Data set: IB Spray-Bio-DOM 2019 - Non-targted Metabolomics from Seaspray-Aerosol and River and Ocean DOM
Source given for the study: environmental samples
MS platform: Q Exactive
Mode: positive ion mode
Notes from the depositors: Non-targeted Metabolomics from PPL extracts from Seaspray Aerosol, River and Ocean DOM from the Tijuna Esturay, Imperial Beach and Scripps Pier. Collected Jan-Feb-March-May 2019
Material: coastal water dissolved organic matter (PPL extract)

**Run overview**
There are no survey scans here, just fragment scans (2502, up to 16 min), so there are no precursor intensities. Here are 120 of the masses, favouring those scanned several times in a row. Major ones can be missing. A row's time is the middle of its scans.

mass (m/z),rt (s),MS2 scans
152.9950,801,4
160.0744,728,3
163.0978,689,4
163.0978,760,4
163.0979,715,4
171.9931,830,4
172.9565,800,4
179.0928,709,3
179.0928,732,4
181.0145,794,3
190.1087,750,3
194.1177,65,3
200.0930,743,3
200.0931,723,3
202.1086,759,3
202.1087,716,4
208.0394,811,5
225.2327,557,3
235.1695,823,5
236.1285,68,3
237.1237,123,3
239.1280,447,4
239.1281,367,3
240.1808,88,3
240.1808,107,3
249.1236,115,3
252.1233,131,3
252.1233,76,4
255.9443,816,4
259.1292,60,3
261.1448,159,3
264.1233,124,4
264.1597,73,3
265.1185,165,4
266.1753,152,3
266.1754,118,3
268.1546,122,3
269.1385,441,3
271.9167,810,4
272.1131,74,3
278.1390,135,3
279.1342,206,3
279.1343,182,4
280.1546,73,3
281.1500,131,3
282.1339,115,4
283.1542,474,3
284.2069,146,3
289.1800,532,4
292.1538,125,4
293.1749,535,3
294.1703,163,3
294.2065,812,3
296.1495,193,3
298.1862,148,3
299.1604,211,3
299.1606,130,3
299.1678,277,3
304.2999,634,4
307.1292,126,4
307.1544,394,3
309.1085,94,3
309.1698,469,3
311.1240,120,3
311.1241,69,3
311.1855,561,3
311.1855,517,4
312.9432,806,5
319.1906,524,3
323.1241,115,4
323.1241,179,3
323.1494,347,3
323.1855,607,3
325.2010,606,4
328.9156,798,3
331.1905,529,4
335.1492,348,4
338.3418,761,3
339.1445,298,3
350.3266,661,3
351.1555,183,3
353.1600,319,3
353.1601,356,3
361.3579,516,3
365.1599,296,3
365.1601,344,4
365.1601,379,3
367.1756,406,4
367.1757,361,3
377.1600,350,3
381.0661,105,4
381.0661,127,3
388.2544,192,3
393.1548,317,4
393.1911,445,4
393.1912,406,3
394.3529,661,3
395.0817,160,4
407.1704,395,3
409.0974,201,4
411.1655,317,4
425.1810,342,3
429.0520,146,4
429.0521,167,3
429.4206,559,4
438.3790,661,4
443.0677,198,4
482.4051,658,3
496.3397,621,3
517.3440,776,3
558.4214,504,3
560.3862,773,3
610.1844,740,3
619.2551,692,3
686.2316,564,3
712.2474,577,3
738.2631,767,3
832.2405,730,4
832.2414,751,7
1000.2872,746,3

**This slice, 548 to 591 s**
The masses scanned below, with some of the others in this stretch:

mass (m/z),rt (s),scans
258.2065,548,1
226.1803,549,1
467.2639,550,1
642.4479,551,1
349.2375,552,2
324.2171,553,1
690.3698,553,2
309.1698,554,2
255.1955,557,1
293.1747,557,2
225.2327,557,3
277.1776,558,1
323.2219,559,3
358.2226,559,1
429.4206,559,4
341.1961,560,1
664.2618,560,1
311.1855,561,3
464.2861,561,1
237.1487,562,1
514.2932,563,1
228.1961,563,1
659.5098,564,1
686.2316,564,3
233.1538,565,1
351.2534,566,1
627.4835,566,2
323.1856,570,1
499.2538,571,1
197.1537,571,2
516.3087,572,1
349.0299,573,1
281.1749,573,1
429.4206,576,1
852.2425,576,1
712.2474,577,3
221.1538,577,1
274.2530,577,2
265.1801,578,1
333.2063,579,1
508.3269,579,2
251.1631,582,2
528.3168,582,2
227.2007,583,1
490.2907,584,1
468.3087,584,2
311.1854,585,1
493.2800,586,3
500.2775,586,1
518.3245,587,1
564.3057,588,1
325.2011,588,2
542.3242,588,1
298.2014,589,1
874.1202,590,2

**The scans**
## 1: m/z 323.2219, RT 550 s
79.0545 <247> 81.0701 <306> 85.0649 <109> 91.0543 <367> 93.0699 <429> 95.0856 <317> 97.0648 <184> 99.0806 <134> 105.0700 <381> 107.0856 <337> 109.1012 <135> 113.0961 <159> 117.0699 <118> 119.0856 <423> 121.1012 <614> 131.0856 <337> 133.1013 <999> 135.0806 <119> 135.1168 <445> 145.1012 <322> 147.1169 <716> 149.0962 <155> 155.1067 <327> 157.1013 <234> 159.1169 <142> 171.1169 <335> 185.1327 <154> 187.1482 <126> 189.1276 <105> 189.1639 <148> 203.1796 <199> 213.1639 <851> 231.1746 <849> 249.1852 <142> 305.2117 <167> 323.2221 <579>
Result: Ion formula C19H31O4+; adduct and structure open.
Annotated peaks: 79.0545 C6H7+ | 81.0701 C6H9+ | 85.0649 C5H9O+ | 91.0543 C7H7+ | 93.0699 C7H9+ | 95.0856 C7H11+ | 97.0648 C6H9O+ | 99.0806 C6H11O+ | 105.0700 C8H9+ | 107.0856 C8H11+ | 109.1012 C8H13+ | 113.0961 C7H13O+ | 117.0699 C9H9+ | 119.0856 C9H11+ | 121.1012 C9H13+ | 131.0856 C10H11+ | 133.1013 C10H13+ | 135.0806 C9H11O+ | 135.1168 C10H15+ | 145.1012 C11H13+ | 147.1169 C11H15+ | 149.0962 C10H13O+ | 155.1067 C9H15O2+ | 157.1013 C12H13+ | 159.1169 C12H15+ | 171.1169 C13H15+ | 187.1482 C14H19+ | 189.1276 C13H17O+ | 189.1639 C14H21+ | 203.1796 C15H23+ | 213.1639 C16H21+ | 231.1746 C16H23O+ (C3H8O3 lost) | 249.1852 C16H25O2+ (C3H6O2 lost) | 305.2117 C19H29O3+ (H2O lost) | 323.2221 precursor

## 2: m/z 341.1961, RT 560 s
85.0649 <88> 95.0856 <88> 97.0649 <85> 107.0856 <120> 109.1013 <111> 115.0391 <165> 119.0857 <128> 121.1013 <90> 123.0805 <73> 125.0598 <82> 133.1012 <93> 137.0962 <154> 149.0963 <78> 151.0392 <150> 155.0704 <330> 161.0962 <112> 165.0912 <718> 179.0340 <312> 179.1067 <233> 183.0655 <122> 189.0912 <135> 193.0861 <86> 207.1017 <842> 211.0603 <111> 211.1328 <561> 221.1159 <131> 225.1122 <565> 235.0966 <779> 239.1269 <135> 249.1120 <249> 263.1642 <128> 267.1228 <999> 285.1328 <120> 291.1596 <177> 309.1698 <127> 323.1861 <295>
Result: C18H29O6+; most likely C18H28O6 as [M+H]+. No structure assigned.
Annotated peaks: 85.0649 C5H9O+ | 95.0856 C7H11+ | 97.0649 C6H9O+ | 107.0856 C8H11+ | 109.1013 C8H13+ | 115.0391 C5H7O3+ | 119.0857 C9H11+ | 121.1013 C9H13+ | 123.0805 C8H11O+ | 125.0598 C7H9O2+ | 133.1012 C10H13+ | 137.0962 C9H13O+ | 149.0963 C10H13O+ | 151.0392 C8H7O3+ | 155.0704 C8H11O3+ | 161.0962 C11H13O+ | 165.0912 C10H13O2+ | 179.0340 C9H7O4+ | 179.1067 C11H15O2+ | 183.0655 C9H11O4+ | 193.0861 C11H13O3+ | 207.1017 C12H15O3+ | 211.0603 C10H11O5+ | 211.1328 C12H19O3+ | 225.1122 C12H17O4+ | 263.1642 C16H23O3+ (C2H6O3 lost) | 267.1228 C14H19O5+ (C4H10O lost) | 285.1328 C14H21O6+ (C4H8 lost) | 291.1596 C17H23O4+ | 309.1698 C17H25O5+ (CH4O lost) | 323.1861 C18H27O5+ (H2O lost)

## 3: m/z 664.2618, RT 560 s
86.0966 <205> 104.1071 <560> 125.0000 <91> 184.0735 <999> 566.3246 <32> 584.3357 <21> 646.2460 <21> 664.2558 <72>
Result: Small ions: 104.1071 C5H14NO+, 86.0966 C5H12N+. Commonly read as 104.1071 (choline), though other structures fit.

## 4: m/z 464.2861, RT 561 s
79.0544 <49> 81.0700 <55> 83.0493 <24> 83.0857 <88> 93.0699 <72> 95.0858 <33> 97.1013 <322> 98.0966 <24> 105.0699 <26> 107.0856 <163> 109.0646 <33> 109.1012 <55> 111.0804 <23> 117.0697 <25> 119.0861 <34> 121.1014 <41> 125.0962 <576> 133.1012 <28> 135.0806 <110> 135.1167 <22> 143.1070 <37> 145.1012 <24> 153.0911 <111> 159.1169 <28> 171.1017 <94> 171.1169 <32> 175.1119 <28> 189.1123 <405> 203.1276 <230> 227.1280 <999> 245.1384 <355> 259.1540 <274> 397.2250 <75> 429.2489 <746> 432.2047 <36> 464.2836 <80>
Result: C22H42NO9+; most likely C22H38O9 as [M+NH4]+. No structure assigned.
Chance of each structure for C22H38O9 [M+NH4]+: COC(=O)CCCCCCCC(=O)OCC(O)COC(=O)CCCCCCCC(=O)O (in silico) 0.05 | COC(=O)CCCCCCCC(=O)OC(CO)COC(=O)CCCCCCCC(=O)O (in silico) 0.04 | COC(=O)CCCCCCCC(=O)OCC(CO)OC(=O)CCCCCCCC(=O)O (in silico) 0.04 | not listed 0.87
Annotated peaks: 79.0544 C6H7+ | 81.0700 C6H9+ | 83.0857 C6H11+ | 93.0699 C7H9+ | 97.1013 C7H13+ | 107.0856 C8H11+ | 109.1012 C8H13+ | 121.1014 C9H13+ | 125.0962 C8H13O+ | 135.0806 C9H11O+ | 153.0911 C9H13O2+ | 171.1017 C9H15O3+ | 189.1123 C9H17O4+ | 203.1276 C10H19O4+ | 227.1280 C12H19O4+ | 245.1384 C12H21O5+ | 259.1540 C13H23O5+ | 429.2489 C22H37O8+ (H2O + NH3 lost) | 464.2836 precursor

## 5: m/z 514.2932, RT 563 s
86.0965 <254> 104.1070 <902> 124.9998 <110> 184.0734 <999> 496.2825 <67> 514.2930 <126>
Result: Fragments are those of a lysophosphatidylcholine. Mass fits LPC 18:5, C26H44NO7P, as [M+H]+. Double-bond position and branching are not determined.
Annotated peaks: 86.0965 C5H12N+ | 104.1070 C5H14NO+ | 124.9998 C2H6O4P+ | 184.0734 C5H15NO4P+ | 496.2825 C26H43NO6P+ (H2O lost) | 514.2930 precursor

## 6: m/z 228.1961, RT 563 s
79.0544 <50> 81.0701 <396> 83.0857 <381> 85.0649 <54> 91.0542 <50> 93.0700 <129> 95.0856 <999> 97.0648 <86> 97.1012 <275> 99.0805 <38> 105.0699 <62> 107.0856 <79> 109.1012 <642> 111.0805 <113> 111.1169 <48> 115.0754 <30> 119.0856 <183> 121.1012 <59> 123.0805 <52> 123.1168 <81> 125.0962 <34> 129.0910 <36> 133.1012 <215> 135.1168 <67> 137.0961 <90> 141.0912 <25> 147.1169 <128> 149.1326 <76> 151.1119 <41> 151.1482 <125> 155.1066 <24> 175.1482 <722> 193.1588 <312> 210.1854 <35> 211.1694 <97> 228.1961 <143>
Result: Ion formula C13H26NO2+; adduct and structure open. Likely class: Fatty Acyls.
Annotated peaks: 79.0544 C6H7+ | 81.0701 C6H9+ | 83.0857 C6H11+ | 85.0649 C5H9O+ | 91.0542 C7H7+ | 93.0700 C7H9+ | 95.0856 C7H11+ | 97.0648 C6H9O+ | 97.1012 C7H13+ | 105.0699 C8H9+ | 107.0856 C8H11+ | 109.1012 C8H13+ | 111.0805 C7H11O+ | 111.1169 C8H15+ | 119.0856 C9H11+ | 121.1012 C9H13+ | 123.0805 C8H11O+ | 123.1168 C9H15+ | 133.1012 C10H13+ | 135.1168 C10H15+ | 147.1169 C11H15+ | 149.1326 C11H17+ | 151.1119 C10H15O+ | 151.1482 C11H19+ (C2H7NO2 lost) | 175.1482 C13H19+ (2 H2O + NH3 lost) | 193.1588 C13H21O+ (H2O + NH3 lost) | 211.1694 C13H23O2+ (NH3 lost) | 228.1961 precursor

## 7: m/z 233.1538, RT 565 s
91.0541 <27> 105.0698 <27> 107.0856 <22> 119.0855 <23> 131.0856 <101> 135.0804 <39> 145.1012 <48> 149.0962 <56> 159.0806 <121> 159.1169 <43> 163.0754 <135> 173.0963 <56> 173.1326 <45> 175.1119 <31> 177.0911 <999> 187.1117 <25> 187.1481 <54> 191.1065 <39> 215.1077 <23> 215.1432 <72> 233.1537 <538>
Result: Ion formula C15H21O2+; adduct and structure open.
Annotated peaks: 131.0856 C10H11+ | 145.1012 C11H13+ (C4H8O2 lost) | 149.0962 C10H13O+ (C5H8O lost) | 159.0806 C11H11O+ (C4H10O lost) | 159.1169 C12H15+ (C3H6O2 lost) | 163.0754 C10H11O2+ (C5H10 lost) | 173.0963 C12H13O+ (C3H8O lost) | 173.1326 C13H17+ (C2H4O2 lost) | 177.0911 C11H13O2+ (C4H8 lost) | 187.1481 C14H19+ (CH2O2 lost) | 215.1432 C15H19O+ (H2O lost) | 233.1537 precursor

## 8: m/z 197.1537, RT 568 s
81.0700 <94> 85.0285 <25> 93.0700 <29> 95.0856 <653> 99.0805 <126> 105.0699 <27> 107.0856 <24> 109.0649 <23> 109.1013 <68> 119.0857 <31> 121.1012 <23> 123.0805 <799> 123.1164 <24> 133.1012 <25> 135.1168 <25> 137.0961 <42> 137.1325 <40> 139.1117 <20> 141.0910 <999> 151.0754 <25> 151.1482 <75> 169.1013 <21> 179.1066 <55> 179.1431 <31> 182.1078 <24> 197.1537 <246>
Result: Ion formula C12H21O2+; adduct and structure open.
Annotated peaks: 81.0700 C6H9+ | 95.0856 C7H11+ | 99.0805 C6H11O+ (C6H10O lost) | 109.1013 C8H13+ (C4H8O2 lost) | 123.0805 C8H11O+ (C4H10O lost) | 137.0961 C9H13O+ (C3H8O lost) | 141.0910 C8H13O2+ (C4H8 lost) | 151.1482 C11H19+ (CH2O2 lost) | 197.1537 precursor

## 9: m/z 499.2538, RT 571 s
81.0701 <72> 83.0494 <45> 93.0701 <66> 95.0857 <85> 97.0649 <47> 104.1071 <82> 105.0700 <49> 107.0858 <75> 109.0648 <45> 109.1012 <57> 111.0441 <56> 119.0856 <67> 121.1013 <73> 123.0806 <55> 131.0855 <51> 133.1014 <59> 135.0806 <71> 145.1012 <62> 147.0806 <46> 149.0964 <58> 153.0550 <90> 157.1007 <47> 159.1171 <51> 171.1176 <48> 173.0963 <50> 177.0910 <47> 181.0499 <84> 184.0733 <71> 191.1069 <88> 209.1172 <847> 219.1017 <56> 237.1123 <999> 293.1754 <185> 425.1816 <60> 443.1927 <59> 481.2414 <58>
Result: Tentative composition C25H39O10+.
Annotated peaks: 81.0701 C6H9+ | 83.0494 C5H7O+ | 93.0701 C7H9+ | 95.0857 C7H11+ | 97.0649 C6H9O+ | 105.0700 C8H9+ | 107.0858 C8H11+ | 109.0648 C7H9O+ | 109.1012 C8H13+ | 111.0441 C6H7O2+ | 119.0856 C9H11+ | 121.1013 C9H13+ | 123.0806 C8H11O+ | 131.0855 C10H11+ | 133.1014 C10H13+ | 135.0806 C9H11O+ | 145.1012 C11H13+ | 147.0806 C10H11O+ | 149.0964 C10H13O+ | 153.0550 C8H9O3+ | 157.1007 C12H13+ | 159.1171 C12H15+ | 171.1176 C13H15+ | 173.0963 C12H13O+ | 177.0910 C11H13O2+ | 181.0499 C9H9O4+ | 191.1069 C12H15O2+ | 209.1172 C12H17O3+ | 219.1017 C13H15O3+ | 237.1123 C13H17O4+ | 293.1754 C17H25O4+ | 425.1816 C21H29O9+ (C4H10O lost) | 443.1927 C21H31O10+ (C4H8 lost)

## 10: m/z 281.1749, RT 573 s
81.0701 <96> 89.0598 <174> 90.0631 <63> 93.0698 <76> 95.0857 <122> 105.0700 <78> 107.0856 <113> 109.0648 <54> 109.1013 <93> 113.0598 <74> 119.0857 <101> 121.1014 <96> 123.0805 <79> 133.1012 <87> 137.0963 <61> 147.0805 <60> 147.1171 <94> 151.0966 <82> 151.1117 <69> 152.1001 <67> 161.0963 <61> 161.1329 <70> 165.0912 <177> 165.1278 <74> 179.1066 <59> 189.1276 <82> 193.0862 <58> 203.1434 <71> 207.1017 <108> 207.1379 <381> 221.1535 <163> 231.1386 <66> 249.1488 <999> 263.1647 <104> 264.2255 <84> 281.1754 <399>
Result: C16H25O4+; most likely C16H24O4 as [M+H]+. No structure assigned.
Annotated peaks: 81.0701 C6H9+ | 93.0698 C7H9+ | 95.0857 C7H11+ | 105.0700 C8H9+ | 107.0856 C8H11+ | 109.0648 C7H9O+ | 109.1013 C8H13+ | 113.0598 C6H9O2+ | 119.0857 C9H11+ | 121.1014 C9H13+ | 123.0805 C8H11O+ | 133.1012 C10H13+ | 137.0963 C9H13O+ | 147.0805 C10H11O+ | 147.1171 C11H15+ | 151.0966 C6H15O4+ | 151.1117 C10H15O+ | 161.0963 C11H13O+ | 161.1329 C12H17+ | 165.0912 C10H13O2+ | 165.1278 C11H17O+ | 179.1066 C11H15O2+ | 189.1276 C13H17O+ (C3H8O3 lost) | 193.0862 C11H13O3+ (C5H12O lost) | 203.1434 C14H19O+ (C2H6O3 lost) | 207.1017 C12H15O3+ (C4H10O lost) | 207.1379 C13H19O2+ (C3H6O2 lost) | 221.1535 C14H21O2+ (C2H4O2 lost) | 231.1386 C15H19O2+ | 249.1488 C15H21O3+ (CH4O lost) | 263.1647 C16H23O3+ (H2O lost) | 281.1754 precursor

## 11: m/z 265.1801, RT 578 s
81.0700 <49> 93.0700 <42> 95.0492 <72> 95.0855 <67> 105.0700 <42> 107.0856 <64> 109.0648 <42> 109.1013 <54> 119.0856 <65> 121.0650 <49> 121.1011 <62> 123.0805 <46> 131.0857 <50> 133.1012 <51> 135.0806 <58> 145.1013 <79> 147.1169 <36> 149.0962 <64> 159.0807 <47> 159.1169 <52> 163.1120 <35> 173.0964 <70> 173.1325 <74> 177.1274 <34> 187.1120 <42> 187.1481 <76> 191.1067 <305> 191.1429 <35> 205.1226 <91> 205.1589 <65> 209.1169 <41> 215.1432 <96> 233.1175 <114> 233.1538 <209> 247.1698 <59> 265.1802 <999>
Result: C16H25O3+; most likely C16H24O3 as [M+H]+. No structure assigned.
Annotated peaks: 81.0700 C6H9+ | 93.0700 C7H9+ | 95.0492 C6H7O+ | 95.0855 C7H11+ | 105.0700 C8H9+ | 107.0856 C8H11+ | 109.0648 C7H9O+ | 109.1013 C8H13+ | 119.0856 C9H11+ | 121.0650 C8H9O+ | 121.1011 C9H13+ | 123.0805 C8H11O+ | 131.0857 C10H11+ | 133.1012 C10H13+ | 135.0806 C9H11O+ | 145.1013 C11H13+ | 147.1169 C11H15+ | 149.0962 C10H13O+ | 159.1169 C12H15+ | 163.1120 C11H15O+ | 173.1325 C13H17+ (C3H8O3 lost) | 177.1274 C12H17O+ (C4H8O2 lost) | 187.1120 C13H15O+ | 187.1481 C14H19+ (C2H6O3 lost) | 191.1067 C12H15O2+ (C4H10O lost) | 191.1429 C13H19O+ (C3H6O2 lost) | 205.1226 C13H17O2+ (C3H8O lost) | 205.1589 C14H21O+ (C2H4O2 lost) | 209.1169 C12H17O3+ (C4H8 lost) | 215.1432 C15H19O+ | 233.1538 C15H21O2+ (CH4O lost) | 247.1698 C16H23O2+ (H2O lost) | 265.1802 precursor

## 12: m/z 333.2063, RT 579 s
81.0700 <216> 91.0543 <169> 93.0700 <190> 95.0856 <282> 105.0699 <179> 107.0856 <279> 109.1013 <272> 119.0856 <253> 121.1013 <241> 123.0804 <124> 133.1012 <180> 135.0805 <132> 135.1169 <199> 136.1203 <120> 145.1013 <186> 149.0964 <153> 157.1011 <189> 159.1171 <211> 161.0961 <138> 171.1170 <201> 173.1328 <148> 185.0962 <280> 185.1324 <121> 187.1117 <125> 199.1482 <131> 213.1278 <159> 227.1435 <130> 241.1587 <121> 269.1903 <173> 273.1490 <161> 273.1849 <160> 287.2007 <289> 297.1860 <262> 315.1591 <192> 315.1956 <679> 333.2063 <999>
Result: Level 3: related to the [M+H-H2O]+ ion of 12,15-dihydroxy-7-methyl-8-oxabicyclo[11.3.0]hexadeca-2,10-dien-9-one, CC1CCCC=CC2CC(O)CC2C(O)C=CC(=O)O1, with +C4H6O (+70.0419 Da). That gives C20H29O4+. The formula is firmer than the structure.
Annotated peaks: 81.0700 C6H9+ | 91.0543 C7H7+ | 93.0700 C7H9+ | 95.0856 C7H11+ | 105.0699 C8H9+ | 107.0856 C8H11+ | 109.1013 C8H13+ | 119.0856 C9H11+ | 121.1013 C9H13+ | 133.1012 C10H13+ | 135.1169 C10H15+ | 145.1013 C11H13+ | 149.0964 C10H13O+ | 157.1011 C12H13+ | 159.1171 C12H15+ | 161.0961 C11H13O+ | 171.1170 C13H15+ | 173.1328 C13H17+ | 185.1324 C14H17+ | 187.1117 C13H15O+ | 199.1482 C15H19+ | 213.1278 C15H17O+ | 227.1435 C16H19O+ | 241.1587 C17H21O+ (C3H8O3 lost) | 269.1903 C19H25O+ (CH2O2 + H2O lost) | 273.1849 C18H25O2+ (C2H4O2 lost) | 287.2007 C19H27O2+ (CH2O2 lost) | 297.1860 C20H25O2+ (2 H2O lost) | 315.1956 C20H27O3+ (H2O lost) | 333.2063 precursor

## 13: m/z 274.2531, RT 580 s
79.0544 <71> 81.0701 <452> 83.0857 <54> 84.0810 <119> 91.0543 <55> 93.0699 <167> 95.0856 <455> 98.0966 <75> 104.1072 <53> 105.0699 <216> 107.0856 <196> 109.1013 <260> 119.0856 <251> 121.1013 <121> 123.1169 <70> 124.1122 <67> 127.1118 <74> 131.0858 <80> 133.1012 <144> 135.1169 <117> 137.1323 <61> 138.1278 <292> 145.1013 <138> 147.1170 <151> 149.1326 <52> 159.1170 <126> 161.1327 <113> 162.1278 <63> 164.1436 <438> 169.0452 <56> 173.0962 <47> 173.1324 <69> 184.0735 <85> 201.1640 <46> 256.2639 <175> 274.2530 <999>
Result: C19H32N+; most likely C19H31N as [M+H]+. No structure assigned.
Annotated peaks: 79.0544 C6H7+ | 81.0701 C6H9+ | 83.0857 C6H11+ | 84.0810 C5H10N+ | 91.0543 C7H7+ | 93.0699 C7H9+ | 95.0856 C7H11+ | 98.0966 C6H12N+ | 105.0699 C8H9+ | 107.0856 C8H11+ | 109.1013 C8H13+ | 119.0856 C9H11+ | 121.1013 C9H13+ | 123.1169 C9H15+ | 124.1122 C8H14N+ | 131.0858 C10H11+ | 133.1012 C10H13+ | 135.1169 C10H15+ | 137.1323 C10H17+ | 138.1278 C9H16N+ | 145.1013 C11H13+ | 147.1170 C11H15+ | 149.1326 C11H17+ | 159.1170 C12H15+ | 161.1327 C12H17+ | 162.1278 C11H16N+ | 164.1436 C11H18N+ | 173.1324 C13H17+ | 201.1640 C15H21+ (C4H11N lost) | 274.2530 precursor

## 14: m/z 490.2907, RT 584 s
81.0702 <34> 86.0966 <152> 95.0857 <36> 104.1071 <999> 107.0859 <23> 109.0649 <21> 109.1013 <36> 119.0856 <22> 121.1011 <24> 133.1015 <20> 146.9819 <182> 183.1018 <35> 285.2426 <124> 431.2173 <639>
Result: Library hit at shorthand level: LPC 14:0 | C22H46NO7P | [M+Na]+. Belongs to lysophosphatidylcholine.
Annotated peaks: 86.0966 C5H12N+ | 104.1071 C5H14NO+ | 146.9819 C2H5NaO4P+ | 285.2426 C17H33O3+ | 431.2173 C19H37NaO7P+ (C3H9N lost)

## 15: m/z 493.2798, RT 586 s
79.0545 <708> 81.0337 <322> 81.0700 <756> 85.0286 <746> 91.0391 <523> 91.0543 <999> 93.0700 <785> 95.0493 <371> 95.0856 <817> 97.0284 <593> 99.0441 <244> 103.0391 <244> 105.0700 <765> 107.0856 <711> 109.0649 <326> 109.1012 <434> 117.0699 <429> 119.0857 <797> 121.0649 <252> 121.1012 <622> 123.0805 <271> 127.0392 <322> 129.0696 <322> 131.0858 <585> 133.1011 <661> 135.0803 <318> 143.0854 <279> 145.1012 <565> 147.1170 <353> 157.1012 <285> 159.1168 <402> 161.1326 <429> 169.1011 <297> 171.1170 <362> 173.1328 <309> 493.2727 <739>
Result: Small ions: 173.1328 C13H17+, 171.1170 C13H15+, 169.1011 C13H13+, 161.1326 C12H17+, 159.1168 C12H15+, 157.1012 C12H13+, 147.1170 C11H15+, 145.1012 C11H13+, 143.0854 C11H11+, 135.0803 C9H11O+, 133.1011 C10H13+, 131.0858 C10H11+, 129.0696 C10H9+, 127.0392 C6H7O3+, 123.0805 C8H11O+, 121.1012 C9H13+, 121.0649 C8H9O+, 119.0857 C9H11+, 117.0699 C9H9+, 109.1012 C8H13+, 109.0649 C7H9O+, 107.0856 C8H11+, 105.0700 C8H9+, 103.0391 C4H7O3+, 99.0441 C5H7O2+, 97.0284 C5H5O2+, 95.0856 C7H11+, 95.0493 C6H7O+, 93.0700 C7H9+, 91.0543 C7H7+, 91.0391 C3H7O3+, 85.0286 C4H5O2+, 81.0700 C6H9+, 81.0337 C5H5O+, 79.0545 C6H7+. Commonly read as 91.0543 (benzyl or tropylium), though other structures fit.

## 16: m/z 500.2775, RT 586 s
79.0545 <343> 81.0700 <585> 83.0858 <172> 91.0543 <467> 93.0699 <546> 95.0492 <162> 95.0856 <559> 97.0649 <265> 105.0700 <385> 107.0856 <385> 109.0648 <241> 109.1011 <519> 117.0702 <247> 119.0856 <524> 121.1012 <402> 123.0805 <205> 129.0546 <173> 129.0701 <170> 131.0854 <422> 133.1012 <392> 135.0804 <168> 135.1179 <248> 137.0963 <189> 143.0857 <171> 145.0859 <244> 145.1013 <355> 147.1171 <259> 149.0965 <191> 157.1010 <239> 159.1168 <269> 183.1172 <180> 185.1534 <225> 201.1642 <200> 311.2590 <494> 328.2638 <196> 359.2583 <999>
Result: Level 3: LPE 20:5 | C25H42NO7P | [M+H]+.
Annotated peaks: 79.0545 C6H7+ | 81.0700 C6H9+ | 83.0858 C6H11+ | 91.0543 C7H7+ | 93.0699 C7H9+ | 95.0492 C6H7O+ | 95.0856 C7H11+ | 97.0649 C6H9O+ | 105.0700 C8H9+ | 107.0856 C8H11+ | 109.0648 C7H9O+ | 109.1011 C8H13+ | 117.0702 C9H9+ | 119.0856 C9H11+ | 121.1012 C9H13+ | 123.0805 C8H11O+ | 129.0546 C6H9O3+ | 129.0701 C10H9+ | 131.0854 C10H11+ | 133.1012 C10H13+ | 135.0804 C9H11O+ | 135.1179 C10H15+ | 137.0963 C9H13O+ | 143.0857 C11H11+ | 145.0859 C7H13O3+ | 145.1013 C11H13+ | 147.1171 C11H15+ | 149.0965 C10H13O+ | 157.1010 C12H13+ | 159.1168 C12H15+ | 183.1172 C14H15+ | 185.1534 C11H21O2+ | 201.1642 C15H21+ | 311.2590 C19H35O3+ | 328.2638 C22H34NO+ | 359.2583 C23H35O3+

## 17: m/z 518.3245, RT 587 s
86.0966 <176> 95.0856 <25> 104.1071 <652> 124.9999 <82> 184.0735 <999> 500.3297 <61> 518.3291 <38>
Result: [M+H]+ of LPC 18:3, C26H48NO7P (rule-based lipid annotation).
Annotated peaks: 86.0966 C5H12N+ | 104.1071 C5H14NO+ | 124.9999 C2H6O4P+ | 184.0735 C5H15NO4P+ | 518.3291 precursor

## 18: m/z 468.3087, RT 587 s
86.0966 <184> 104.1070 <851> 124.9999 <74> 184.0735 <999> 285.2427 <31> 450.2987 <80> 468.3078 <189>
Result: Comes out with scan 14, and the two masses fit one molecule, C22H46NO7P, as [M+Na]+ there and [M+H]+ here. Fragments are those of a lysophosphatidylcholine. Mass fits LPC 14:0, C22H46NO7P, as [M+H]+.
Annotated peaks: 86.0966 C5H12N+ | 104.1070 C5H14NO+ | 124.9999 C2H6O4P+ | 184.0735 C5H15NO4P+ | 450.2987 C22H45NO6P+ (H2O lost) | 468.3078 precursor

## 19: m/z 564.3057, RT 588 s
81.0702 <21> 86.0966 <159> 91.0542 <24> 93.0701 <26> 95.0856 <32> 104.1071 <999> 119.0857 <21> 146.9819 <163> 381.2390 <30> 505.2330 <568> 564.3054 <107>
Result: Probably LPC 20:5, C28H48NO7P, as [M+Na]+.
Annotated peaks: 86.0966 C5H12N+ | 104.1071 C5H14NO+ | 146.9819 C2H5NaO4P+ | 505.2330 C25H39NaO7P+ (C3H9N lost) | 564.3054 precursor

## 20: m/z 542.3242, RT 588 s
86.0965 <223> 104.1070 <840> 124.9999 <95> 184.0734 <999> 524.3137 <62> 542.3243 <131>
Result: Comes out with scan 19, and the two masses fit one molecule, C28H48NO7P, as [M+Na]+ there and [M+H]+ here. Fragments are those of a lysophosphatidylcholine. Mass fits LPC 20:5, C28H48NO7P, as [M+H]+.
Annotated peaks: 86.0965 C5H12N+ | 104.1070 C5H14NO+ | 124.9999 C2H6O4P+ | 184.0734 C5H15NO4P+ | 524.3137 C28H47NO6P+ (H2O lost) | 542.3243 precursor

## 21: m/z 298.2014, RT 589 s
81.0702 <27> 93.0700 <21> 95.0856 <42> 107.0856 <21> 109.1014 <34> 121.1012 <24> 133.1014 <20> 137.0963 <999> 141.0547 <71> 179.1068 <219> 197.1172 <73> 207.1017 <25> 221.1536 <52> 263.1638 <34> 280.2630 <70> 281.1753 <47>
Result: Ion formula C16H28NO4+; adduct and structure open.
Annotated peaks: 95.0856 C7H11+ | 137.0963 C9H13O+ | 141.0547 C7H9O3+ | 179.1068 C11H15O2+ | 197.1172 C11H17O3+ | 221.1536 C14H21O2+ (C2H7NO2 lost) | 281.1753 C16H25O4+ (NH3 lost)

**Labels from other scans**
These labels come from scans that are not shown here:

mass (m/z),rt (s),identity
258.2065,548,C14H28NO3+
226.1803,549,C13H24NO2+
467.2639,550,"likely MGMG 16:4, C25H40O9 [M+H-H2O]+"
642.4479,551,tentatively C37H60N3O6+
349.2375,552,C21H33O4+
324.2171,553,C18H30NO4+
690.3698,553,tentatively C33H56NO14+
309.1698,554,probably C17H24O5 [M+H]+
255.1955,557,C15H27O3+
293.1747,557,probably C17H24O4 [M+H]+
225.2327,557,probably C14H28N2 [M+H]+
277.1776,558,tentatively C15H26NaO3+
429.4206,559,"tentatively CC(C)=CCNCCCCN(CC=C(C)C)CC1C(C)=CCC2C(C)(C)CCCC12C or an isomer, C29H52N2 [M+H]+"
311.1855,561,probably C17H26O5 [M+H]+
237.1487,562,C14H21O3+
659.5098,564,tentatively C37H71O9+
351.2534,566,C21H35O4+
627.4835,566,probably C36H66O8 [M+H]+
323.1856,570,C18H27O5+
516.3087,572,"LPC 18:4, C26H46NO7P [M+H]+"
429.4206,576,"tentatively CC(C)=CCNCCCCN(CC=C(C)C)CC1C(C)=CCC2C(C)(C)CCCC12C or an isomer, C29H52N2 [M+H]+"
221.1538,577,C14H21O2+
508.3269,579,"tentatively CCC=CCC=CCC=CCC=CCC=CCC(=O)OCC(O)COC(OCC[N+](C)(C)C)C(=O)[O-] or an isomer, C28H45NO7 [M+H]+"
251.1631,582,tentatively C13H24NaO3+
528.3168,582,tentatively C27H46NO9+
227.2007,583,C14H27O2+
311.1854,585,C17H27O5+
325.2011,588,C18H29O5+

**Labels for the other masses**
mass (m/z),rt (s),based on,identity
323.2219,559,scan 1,C19H31O4+
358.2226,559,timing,probably [M+NH4]+ of the molecule that gives 341.1961 (C18H28O6)
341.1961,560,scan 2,probably C18H28O6 [M+H]+
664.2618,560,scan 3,unknown
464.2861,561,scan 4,probably C22H38O9 [M+NH4]+
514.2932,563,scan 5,"LPC 18:5, C26H44NO7P [M+H]+"
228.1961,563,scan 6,C13H26NO2+
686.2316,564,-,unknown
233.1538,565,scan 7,C15H21O2+
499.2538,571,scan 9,tentatively C25H39O10+
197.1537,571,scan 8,C12H21O2+
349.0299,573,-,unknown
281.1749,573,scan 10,probably C16H24O4 [M+H]+
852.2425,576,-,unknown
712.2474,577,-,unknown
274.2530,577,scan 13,probably C19H31N [M+H]+
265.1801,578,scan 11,probably C16H24O3 [M+H]+
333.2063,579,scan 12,C20H29O4+
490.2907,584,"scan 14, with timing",probably [M+Na]+ of the molecule that gives 468.3087 (LPC 14:0)
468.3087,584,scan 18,"LPC 14:0, C22H46NO7P [M+H]+"
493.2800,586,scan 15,unknown
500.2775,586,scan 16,"LPE 20:5, C25H42NO7P [M+H]+"
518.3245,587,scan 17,"LPC 18:3, C26H48NO7P [M+H]+"
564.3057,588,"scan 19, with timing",probably [M+Na]+ of the molecule that gives 542.3242 (LPC 20:5)
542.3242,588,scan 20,"LPC 20:5, C28H48NO7P [M+H]+"
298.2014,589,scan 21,C16H28NO4+
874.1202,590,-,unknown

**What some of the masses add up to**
- At 560 s, 2 masses probably come from one molecule, C18H28O6: 341.1961 [M+H]+ and 358.2226 [M+NH4]+.
- At 584 s, 2 masses probably come from one molecule, LPC 14:0 (C22H46NO7P): 468.3087 [M+H]+ and 490.2907 [M+Na]+.
- At 588 s, 2 masses probably come from one molecule, LPC 20:5 (C28H48NO7P): 542.3242 [M+H]+ and 564.3057 [M+Na]+.